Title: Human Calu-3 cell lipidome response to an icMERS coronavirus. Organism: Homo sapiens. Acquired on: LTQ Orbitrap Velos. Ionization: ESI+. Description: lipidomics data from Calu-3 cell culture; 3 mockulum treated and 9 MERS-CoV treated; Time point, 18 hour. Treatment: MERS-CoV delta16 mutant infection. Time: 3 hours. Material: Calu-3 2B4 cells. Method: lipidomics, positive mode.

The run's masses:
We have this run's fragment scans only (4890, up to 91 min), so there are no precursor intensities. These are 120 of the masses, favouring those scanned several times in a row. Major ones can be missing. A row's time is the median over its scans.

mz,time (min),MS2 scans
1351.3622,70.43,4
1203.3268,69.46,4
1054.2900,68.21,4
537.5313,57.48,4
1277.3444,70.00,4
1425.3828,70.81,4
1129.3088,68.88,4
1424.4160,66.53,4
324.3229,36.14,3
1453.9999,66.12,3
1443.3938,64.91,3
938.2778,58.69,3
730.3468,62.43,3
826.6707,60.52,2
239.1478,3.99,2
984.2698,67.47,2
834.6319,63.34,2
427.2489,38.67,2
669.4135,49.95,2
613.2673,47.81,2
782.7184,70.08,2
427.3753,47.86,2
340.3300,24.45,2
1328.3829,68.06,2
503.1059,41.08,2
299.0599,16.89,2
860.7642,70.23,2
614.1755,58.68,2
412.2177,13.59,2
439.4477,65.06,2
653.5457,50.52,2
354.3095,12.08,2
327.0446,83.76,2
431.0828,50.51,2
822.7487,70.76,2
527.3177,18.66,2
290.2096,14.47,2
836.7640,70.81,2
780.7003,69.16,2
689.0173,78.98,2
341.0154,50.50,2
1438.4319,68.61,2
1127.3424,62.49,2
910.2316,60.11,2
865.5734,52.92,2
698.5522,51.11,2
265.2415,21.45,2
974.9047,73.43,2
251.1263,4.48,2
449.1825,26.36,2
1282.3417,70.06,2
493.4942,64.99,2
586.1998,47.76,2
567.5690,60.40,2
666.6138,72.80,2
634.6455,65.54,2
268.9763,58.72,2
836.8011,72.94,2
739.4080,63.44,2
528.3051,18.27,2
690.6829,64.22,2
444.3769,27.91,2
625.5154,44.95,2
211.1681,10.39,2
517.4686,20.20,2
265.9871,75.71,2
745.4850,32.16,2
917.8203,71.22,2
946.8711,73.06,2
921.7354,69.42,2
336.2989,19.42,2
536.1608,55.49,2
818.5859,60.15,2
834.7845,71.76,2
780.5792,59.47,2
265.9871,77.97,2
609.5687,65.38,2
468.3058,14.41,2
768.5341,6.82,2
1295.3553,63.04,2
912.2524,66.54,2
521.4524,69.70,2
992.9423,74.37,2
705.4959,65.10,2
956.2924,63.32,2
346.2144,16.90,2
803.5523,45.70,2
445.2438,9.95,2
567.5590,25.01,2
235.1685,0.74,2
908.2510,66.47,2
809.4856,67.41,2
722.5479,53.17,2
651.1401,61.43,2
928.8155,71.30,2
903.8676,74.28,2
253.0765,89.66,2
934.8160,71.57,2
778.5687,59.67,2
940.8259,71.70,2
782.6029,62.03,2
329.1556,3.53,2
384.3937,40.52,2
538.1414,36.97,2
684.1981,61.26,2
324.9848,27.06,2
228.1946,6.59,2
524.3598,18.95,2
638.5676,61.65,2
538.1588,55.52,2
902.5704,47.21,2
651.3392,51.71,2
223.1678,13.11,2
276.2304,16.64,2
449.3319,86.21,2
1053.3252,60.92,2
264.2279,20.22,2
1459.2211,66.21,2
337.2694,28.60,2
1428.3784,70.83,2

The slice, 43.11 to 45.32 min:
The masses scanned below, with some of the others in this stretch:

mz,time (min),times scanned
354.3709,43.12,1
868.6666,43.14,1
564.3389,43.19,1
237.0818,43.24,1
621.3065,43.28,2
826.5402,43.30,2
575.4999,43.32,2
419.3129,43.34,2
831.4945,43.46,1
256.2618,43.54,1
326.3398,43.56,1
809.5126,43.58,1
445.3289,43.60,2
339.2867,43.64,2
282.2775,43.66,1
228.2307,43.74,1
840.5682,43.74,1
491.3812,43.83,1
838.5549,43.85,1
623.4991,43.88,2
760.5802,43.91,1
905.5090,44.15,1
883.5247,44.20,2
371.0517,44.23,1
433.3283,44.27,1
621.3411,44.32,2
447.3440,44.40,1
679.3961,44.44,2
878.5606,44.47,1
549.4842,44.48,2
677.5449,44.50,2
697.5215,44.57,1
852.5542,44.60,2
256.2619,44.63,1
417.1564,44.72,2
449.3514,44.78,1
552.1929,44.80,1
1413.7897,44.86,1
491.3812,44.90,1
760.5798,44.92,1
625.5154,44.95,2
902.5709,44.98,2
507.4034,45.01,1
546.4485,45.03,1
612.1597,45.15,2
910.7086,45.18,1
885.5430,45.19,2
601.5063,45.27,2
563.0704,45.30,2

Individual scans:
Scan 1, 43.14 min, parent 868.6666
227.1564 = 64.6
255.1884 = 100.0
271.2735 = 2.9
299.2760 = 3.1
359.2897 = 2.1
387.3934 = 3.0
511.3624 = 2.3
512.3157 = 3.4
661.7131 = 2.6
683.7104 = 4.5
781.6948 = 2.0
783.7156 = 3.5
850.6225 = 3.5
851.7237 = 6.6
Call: Ion formula C46H94NO13+; adduct and structure open. A better scan would help confirm this. Some main peaks are unassigned, so the spectrum may be mixed.

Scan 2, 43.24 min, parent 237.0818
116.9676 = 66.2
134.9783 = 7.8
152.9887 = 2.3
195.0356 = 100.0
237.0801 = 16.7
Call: Reads as inorganic or metal-containing ion.

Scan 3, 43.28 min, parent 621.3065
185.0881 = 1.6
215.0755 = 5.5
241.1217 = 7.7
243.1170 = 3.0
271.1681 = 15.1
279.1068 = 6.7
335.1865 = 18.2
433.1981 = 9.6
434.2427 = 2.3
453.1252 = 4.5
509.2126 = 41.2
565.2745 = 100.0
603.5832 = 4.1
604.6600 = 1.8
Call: Ion formula C33H51O7P2+; adduct and structure open. A better scan would help confirm this. Some main peaks are unassigned, so the spectrum may be mixed.

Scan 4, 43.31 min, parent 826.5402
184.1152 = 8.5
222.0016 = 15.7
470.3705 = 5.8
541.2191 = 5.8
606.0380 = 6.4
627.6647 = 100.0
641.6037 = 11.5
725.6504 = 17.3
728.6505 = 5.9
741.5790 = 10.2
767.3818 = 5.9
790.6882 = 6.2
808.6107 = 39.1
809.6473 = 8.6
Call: Ion formula probably C41H81NO13P+. Another ion of the same compound would help confirm this. Some main peaks are unassigned, so the spectrum may be mixed.

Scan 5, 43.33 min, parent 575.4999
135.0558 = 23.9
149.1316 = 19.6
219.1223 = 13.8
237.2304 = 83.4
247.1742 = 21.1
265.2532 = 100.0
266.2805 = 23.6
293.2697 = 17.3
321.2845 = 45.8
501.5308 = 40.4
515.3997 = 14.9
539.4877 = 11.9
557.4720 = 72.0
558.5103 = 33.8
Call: Ion formula probably C37H67O4+.

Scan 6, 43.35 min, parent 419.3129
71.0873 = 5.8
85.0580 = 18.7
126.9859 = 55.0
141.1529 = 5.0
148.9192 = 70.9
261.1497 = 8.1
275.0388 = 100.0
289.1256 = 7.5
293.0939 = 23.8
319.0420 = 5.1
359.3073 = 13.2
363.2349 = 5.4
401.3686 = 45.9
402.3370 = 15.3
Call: Ion formula C26H43O4+; adduct and structure open. A better scan would help confirm this.

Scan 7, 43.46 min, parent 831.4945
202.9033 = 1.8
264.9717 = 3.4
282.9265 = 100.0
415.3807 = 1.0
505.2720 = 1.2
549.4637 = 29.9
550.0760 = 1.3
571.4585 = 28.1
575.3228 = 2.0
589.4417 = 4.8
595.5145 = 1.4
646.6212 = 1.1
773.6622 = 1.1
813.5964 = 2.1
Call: Ion formula C41H77NaO13P+; adduct and structure open. A better scan would help confirm this. Some main peaks are unassigned, so the spectrum may be mixed.

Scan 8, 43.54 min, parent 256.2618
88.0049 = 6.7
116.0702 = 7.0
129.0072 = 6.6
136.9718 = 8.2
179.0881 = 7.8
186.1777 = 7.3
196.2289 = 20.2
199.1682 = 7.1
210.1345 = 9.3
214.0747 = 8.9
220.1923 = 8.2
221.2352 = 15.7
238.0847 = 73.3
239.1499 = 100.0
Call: Ion formula probably C16H34NO+. Some main peaks are unassigned, so the spectrum may be mixed.

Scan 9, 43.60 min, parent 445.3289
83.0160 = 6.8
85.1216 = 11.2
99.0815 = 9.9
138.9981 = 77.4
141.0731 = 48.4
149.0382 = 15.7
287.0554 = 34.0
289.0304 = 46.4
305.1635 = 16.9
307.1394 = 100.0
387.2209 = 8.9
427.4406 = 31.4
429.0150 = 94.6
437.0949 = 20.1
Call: Ion formula probably C28H45O4+. A better scan would help confirm this. Some main peaks are unassigned, so the spectrum may be mixed.

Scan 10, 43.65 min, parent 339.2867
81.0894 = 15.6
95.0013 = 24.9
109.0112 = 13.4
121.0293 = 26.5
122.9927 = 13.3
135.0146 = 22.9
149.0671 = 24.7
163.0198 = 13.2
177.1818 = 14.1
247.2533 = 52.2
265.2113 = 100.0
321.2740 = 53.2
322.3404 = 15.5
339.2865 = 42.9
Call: Ion formula probably C21H39O3+. A better scan would help confirm this. Some main peaks are unassigned, so the spectrum may be mixed.

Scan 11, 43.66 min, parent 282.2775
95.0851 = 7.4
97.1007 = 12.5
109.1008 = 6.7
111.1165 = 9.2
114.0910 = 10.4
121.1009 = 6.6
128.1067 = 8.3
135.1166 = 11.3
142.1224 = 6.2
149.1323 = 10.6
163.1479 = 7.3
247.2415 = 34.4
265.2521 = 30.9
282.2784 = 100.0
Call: Tentatively the lipid FA 18:1 amide (C18H35NO, [M+H]+).
Peak assignments: 95.0851: C7H11+ | 97.1007: C7H13+ | 109.1008: C8H13+ | 111.1165: C8H15+ | 114.0910: C6H12NO+ | 121.1009: C9H13+ | 128.1067: C7H14NO+ | 135.1166: C10H15+ | 142.1224: C8H16NO+ | 149.1323: C11H17+ | 247.2415: C18H31+ loss of H2O + NH3 | 265.2521: C18H33O+ loss of NH3 | 282.2784: C18H36NO+ precursor

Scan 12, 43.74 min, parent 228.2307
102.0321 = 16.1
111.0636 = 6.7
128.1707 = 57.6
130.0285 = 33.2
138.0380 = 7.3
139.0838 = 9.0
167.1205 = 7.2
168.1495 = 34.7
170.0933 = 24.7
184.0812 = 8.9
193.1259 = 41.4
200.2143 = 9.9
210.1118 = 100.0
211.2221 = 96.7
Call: Ion formula probably C14H30NO+. Some main peaks are unassigned, so the spectrum may be mixed.

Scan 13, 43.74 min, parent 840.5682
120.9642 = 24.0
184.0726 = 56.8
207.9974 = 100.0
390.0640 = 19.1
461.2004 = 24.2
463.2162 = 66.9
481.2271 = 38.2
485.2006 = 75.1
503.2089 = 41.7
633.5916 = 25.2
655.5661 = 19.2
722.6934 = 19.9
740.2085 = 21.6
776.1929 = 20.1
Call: Ion formula probably C46H83NO10P+. A better scan would help confirm this.

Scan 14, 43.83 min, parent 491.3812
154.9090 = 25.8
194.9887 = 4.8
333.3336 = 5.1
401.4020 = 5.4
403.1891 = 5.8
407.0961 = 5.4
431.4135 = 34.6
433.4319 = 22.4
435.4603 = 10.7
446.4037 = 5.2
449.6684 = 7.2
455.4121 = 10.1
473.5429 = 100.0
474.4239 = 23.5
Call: Ion formula probably C29H51N2O4+. A better scan would help confirm this. Some main peaks are unassigned, so the spectrum may be mixed.

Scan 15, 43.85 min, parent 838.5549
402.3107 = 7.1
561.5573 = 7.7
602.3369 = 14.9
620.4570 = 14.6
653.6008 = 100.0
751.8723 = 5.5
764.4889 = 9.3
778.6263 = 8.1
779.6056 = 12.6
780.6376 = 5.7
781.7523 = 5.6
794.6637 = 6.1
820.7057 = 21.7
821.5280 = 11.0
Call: Ion formula probably C46H81NO10P+. A better scan would help confirm this.
Peak assignments: 402.3107: C22H45NO3P+ | 561.5573: C38H73O2+ | 620.4570: C37H65O5P+• | 821.5280: C46H78O10P+ loss of NH3

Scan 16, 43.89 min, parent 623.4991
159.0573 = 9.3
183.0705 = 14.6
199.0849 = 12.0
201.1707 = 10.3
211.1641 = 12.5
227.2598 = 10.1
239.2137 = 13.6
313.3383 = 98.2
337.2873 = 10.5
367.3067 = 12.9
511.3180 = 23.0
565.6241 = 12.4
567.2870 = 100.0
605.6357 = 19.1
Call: Ion formula C41H67O4+; adduct and structure open. A better scan would help confirm this. Some main peaks are unassigned, so the spectrum may be mixed.

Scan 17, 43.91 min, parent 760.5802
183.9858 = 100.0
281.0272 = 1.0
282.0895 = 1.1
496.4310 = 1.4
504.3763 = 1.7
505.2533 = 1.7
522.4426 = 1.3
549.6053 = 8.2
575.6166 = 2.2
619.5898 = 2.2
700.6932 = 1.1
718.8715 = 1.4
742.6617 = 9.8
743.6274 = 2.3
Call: Ion formula C42H83NO8P+; adduct and structure open. A better scan would help confirm this.

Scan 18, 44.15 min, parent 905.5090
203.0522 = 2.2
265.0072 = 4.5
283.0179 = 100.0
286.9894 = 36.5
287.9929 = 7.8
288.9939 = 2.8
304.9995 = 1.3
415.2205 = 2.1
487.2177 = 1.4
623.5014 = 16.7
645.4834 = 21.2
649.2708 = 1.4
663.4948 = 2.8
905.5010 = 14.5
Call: [M+Na]+ of PI 38:6, C47H79O13P.
Peak assignments: 265.0072: C6H11NaO8P+ | 283.0179: C6H13NaO9P+

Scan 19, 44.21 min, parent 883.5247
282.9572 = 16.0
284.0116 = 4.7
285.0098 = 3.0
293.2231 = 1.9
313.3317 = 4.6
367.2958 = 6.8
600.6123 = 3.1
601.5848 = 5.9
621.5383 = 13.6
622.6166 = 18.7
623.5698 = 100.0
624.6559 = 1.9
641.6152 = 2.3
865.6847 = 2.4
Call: Appears at about the same time as scan 18, and the two masses fit one molecule, C47H79O13P, as [M+Na]+ there and [M+H]+ here. The ion is then C47H80O13P+.

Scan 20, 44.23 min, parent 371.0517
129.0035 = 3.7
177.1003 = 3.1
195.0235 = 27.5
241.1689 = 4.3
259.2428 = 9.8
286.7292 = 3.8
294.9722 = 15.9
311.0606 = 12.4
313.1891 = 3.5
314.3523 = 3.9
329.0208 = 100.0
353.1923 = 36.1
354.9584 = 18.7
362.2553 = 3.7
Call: Reads as metal adduct ion. A better scan would help confirm this.

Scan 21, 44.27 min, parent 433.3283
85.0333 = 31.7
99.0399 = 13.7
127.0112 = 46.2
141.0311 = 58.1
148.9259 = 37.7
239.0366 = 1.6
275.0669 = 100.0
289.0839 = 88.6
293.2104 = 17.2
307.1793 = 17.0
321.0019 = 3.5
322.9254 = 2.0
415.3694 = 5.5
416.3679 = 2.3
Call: Ion formula probably C27H45O4+. A better scan would help confirm this. Some main peaks are unassigned, so the spectrum may be mixed.

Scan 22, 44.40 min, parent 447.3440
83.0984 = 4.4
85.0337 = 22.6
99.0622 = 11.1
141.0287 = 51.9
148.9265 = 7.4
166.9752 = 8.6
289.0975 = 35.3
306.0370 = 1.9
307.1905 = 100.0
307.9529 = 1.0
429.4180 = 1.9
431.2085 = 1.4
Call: Ion formula C28H47O4+; adduct and structure open. Some main peaks are unassigned, so the spectrum may be mixed.

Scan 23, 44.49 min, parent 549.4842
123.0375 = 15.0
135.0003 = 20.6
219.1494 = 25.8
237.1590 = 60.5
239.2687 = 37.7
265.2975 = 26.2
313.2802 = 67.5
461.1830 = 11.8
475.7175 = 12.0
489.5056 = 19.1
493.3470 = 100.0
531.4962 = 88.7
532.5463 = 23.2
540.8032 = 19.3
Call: Ion formula C35H65O4+; adduct and structure open. A better scan would help confirm this. Some main peaks are unassigned, so the spectrum may be mixed.

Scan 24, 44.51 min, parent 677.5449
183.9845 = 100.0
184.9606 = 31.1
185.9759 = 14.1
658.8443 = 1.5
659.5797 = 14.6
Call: Reads as inorganic or metal-containing ion. A better scan would help confirm this.

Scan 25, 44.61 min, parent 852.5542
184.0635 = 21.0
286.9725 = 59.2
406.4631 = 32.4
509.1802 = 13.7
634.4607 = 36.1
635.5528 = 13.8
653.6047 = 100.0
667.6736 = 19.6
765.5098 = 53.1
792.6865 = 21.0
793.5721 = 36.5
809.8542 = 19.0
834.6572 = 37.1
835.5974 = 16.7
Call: Ion formula probably C43H83NO13P+. Another ion of the same compound would help confirm this.

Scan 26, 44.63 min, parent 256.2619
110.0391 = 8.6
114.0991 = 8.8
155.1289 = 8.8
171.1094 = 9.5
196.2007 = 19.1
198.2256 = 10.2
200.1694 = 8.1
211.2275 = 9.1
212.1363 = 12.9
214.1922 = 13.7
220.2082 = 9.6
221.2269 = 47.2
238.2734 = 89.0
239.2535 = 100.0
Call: Ion formula probably C16H34NO+. Some main peaks are unassigned, so the spectrum may be mixed.

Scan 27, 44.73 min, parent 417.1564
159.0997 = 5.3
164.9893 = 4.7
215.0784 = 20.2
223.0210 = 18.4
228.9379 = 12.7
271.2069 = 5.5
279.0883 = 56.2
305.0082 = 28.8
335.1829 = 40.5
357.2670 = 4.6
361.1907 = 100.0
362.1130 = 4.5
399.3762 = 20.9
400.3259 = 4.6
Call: Ion formula probably C19H31O6P2+. A better scan would help confirm this. Some main peaks are unassigned, so the spectrum may be mixed.

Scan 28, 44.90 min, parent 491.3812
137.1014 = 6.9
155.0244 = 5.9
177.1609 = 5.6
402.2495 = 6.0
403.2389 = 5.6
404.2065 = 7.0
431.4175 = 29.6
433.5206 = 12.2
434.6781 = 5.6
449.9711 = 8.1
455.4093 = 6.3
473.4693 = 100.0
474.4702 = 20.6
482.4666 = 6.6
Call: Ion formula probably C29H51N2O4+. A better scan would help confirm this. Some main peaks are unassigned, so the spectrum may be mixed.

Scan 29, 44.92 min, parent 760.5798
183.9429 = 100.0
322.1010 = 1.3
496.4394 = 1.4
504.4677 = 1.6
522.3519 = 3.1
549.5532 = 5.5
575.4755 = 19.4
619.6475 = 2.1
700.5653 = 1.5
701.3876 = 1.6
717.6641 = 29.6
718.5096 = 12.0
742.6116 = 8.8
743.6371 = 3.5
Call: Ion formula C42H83NO8P+; adduct and structure open. A better scan would help confirm this. Some main peaks are unassigned, so the spectrum may be mixed.

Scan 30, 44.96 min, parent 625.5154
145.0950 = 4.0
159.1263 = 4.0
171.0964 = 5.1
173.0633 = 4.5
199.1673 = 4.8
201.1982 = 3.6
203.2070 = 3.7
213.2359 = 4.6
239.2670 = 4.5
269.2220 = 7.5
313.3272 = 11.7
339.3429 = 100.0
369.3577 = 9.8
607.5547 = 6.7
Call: Ion formula C41H69O4+; adduct and structure open. A better scan would help confirm this. Some main peaks are unassigned, so the spectrum may be mixed.

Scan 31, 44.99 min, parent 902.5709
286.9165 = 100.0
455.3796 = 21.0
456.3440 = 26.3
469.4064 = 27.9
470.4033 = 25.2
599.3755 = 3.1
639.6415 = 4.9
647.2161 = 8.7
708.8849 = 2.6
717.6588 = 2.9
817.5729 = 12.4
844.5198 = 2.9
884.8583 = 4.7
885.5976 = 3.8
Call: Ion formula probably C47H85NO13P+. Another ion of the same compound would help confirm this.

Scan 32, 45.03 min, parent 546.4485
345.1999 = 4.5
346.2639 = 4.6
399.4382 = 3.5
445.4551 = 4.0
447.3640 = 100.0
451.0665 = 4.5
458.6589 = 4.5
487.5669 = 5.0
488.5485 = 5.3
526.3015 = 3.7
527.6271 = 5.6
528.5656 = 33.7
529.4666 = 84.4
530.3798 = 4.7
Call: Ion formula probably C34H60NO4+.

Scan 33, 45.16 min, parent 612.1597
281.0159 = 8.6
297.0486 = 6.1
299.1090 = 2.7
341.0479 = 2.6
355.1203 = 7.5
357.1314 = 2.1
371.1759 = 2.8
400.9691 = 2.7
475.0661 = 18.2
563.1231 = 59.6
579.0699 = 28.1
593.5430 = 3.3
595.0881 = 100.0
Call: Reads as siloxane background ion. A better scan would help confirm this.

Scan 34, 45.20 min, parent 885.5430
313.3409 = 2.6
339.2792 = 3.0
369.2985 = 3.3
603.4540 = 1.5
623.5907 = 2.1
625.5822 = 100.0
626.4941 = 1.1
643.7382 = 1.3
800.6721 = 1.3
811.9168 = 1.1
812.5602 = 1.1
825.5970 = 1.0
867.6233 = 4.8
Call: Tentatively the lipid PI 38:5 (C47H81O13P, [M+H]+). A better scan would help confirm this.

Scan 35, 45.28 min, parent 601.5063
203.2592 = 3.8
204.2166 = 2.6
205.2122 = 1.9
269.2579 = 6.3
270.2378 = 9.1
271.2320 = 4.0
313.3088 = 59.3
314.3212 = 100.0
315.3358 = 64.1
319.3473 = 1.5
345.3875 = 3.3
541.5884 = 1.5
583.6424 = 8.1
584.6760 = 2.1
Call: Ion formula probably C39H67O4+. What was isolated is the M+2 isotope of that ion.

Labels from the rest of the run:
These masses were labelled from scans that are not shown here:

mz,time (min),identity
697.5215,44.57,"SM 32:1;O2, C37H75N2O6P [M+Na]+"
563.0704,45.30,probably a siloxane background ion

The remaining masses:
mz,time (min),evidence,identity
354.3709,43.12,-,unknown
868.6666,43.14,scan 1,probably C46H94NO13+ (the spectrum may be mixed)
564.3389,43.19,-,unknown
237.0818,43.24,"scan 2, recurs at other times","probably an inorganic or metal-containing ion (perhaps background, or a peak's tail)"
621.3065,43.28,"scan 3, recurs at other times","probably C33H51O7P2+ (the spectrum may be mixed) (perhaps background, or a peak's tail)"
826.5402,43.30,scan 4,tentatively C41H81NO13P+ (the spectrum may be mixed)
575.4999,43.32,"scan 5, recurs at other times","tentatively C37H67O4+ (perhaps background, or a peak's tail)"
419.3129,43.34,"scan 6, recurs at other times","probably C26H43O4+ (perhaps background, or a peak's tail)"
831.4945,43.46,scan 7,probably C41H77NaO13P+ (the spectrum may be mixed)
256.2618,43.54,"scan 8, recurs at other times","tentatively C16H34NO+ (the spectrum may be mixed) (perhaps background, or a peak's tail)"
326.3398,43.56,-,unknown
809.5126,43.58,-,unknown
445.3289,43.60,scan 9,tentatively C28H45O4+ (the spectrum may be mixed)
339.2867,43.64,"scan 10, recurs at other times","tentatively C21H39O3+ (the spectrum may be mixed) (perhaps background, or a peak's tail)"
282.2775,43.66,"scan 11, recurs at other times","tentatively FA 18:1 amide, C18H35NO [M+H]+, usually a lab contaminant (perhaps background, or a peak's tail)"
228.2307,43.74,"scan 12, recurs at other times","tentatively C14H30NO+ (the spectrum may be mixed) (perhaps background, or a peak's tail)"
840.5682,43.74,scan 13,tentatively C46H83NO10P+
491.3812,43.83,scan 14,tentatively C29H51N2O4+ (the spectrum may be mixed)
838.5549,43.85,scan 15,tentatively C46H81NO10P+
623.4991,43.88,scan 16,probably C41H67O4+ (the spectrum may be mixed)
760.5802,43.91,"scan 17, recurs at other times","probably C42H83NO8P+ (perhaps background, or a peak's tail)"
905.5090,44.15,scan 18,"PI 38:6, C47H79O13P [M+Na]+"
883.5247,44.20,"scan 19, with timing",probably [M+H]+ of the molecule that gives 905.5090 (PI 38:6)
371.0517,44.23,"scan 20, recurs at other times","probably a metal adduct ion (perhaps background, or a peak's tail)"
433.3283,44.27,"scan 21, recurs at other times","tentatively C27H45O4+ (the spectrum may be mixed) (perhaps background, or a peak's tail)"
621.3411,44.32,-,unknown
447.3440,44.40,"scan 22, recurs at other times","probably C28H47O4+ (the spectrum may be mixed) (perhaps background, or a peak's tail)"
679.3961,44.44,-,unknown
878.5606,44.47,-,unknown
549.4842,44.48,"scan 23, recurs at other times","probably C35H65O4+ (the spectrum may be mixed) (perhaps background, or a peak's tail)"
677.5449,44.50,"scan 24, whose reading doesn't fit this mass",unknown
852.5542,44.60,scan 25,tentatively C43H83NO13P+
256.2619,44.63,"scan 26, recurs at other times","tentatively C16H34NO+ (the spectrum may be mixed) (perhaps background, or a peak's tail)"
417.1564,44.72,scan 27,tentatively C19H31O6P2+ (the spectrum may be mixed)
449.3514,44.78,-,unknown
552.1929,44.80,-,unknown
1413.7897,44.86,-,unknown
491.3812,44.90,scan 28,tentatively C29H51N2O4+ (the spectrum may be mixed)
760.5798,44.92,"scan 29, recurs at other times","probably C42H83NO8P+ (the spectrum may be mixed) (perhaps background, or a peak's tail)"
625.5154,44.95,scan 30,probably C41H69O4+ (the spectrum may be mixed)
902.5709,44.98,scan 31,tentatively C47H85NO13P+
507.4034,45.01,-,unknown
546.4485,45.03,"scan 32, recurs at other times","tentatively C34H60NO4+ (perhaps background, or a peak's tail)"
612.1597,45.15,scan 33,probably a siloxane background ion
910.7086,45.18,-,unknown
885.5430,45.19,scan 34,"tentatively PI 38:5, C47H81O13P [M+H]+"
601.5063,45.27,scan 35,perhaps an isotope peak of C39H67O4+

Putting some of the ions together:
- At 44.15 min, 2 masses probably come from one molecule, PI 38:6 (C47H79O13P): 905.5090 [M+Na]+ and 883.5247 [M+H]+.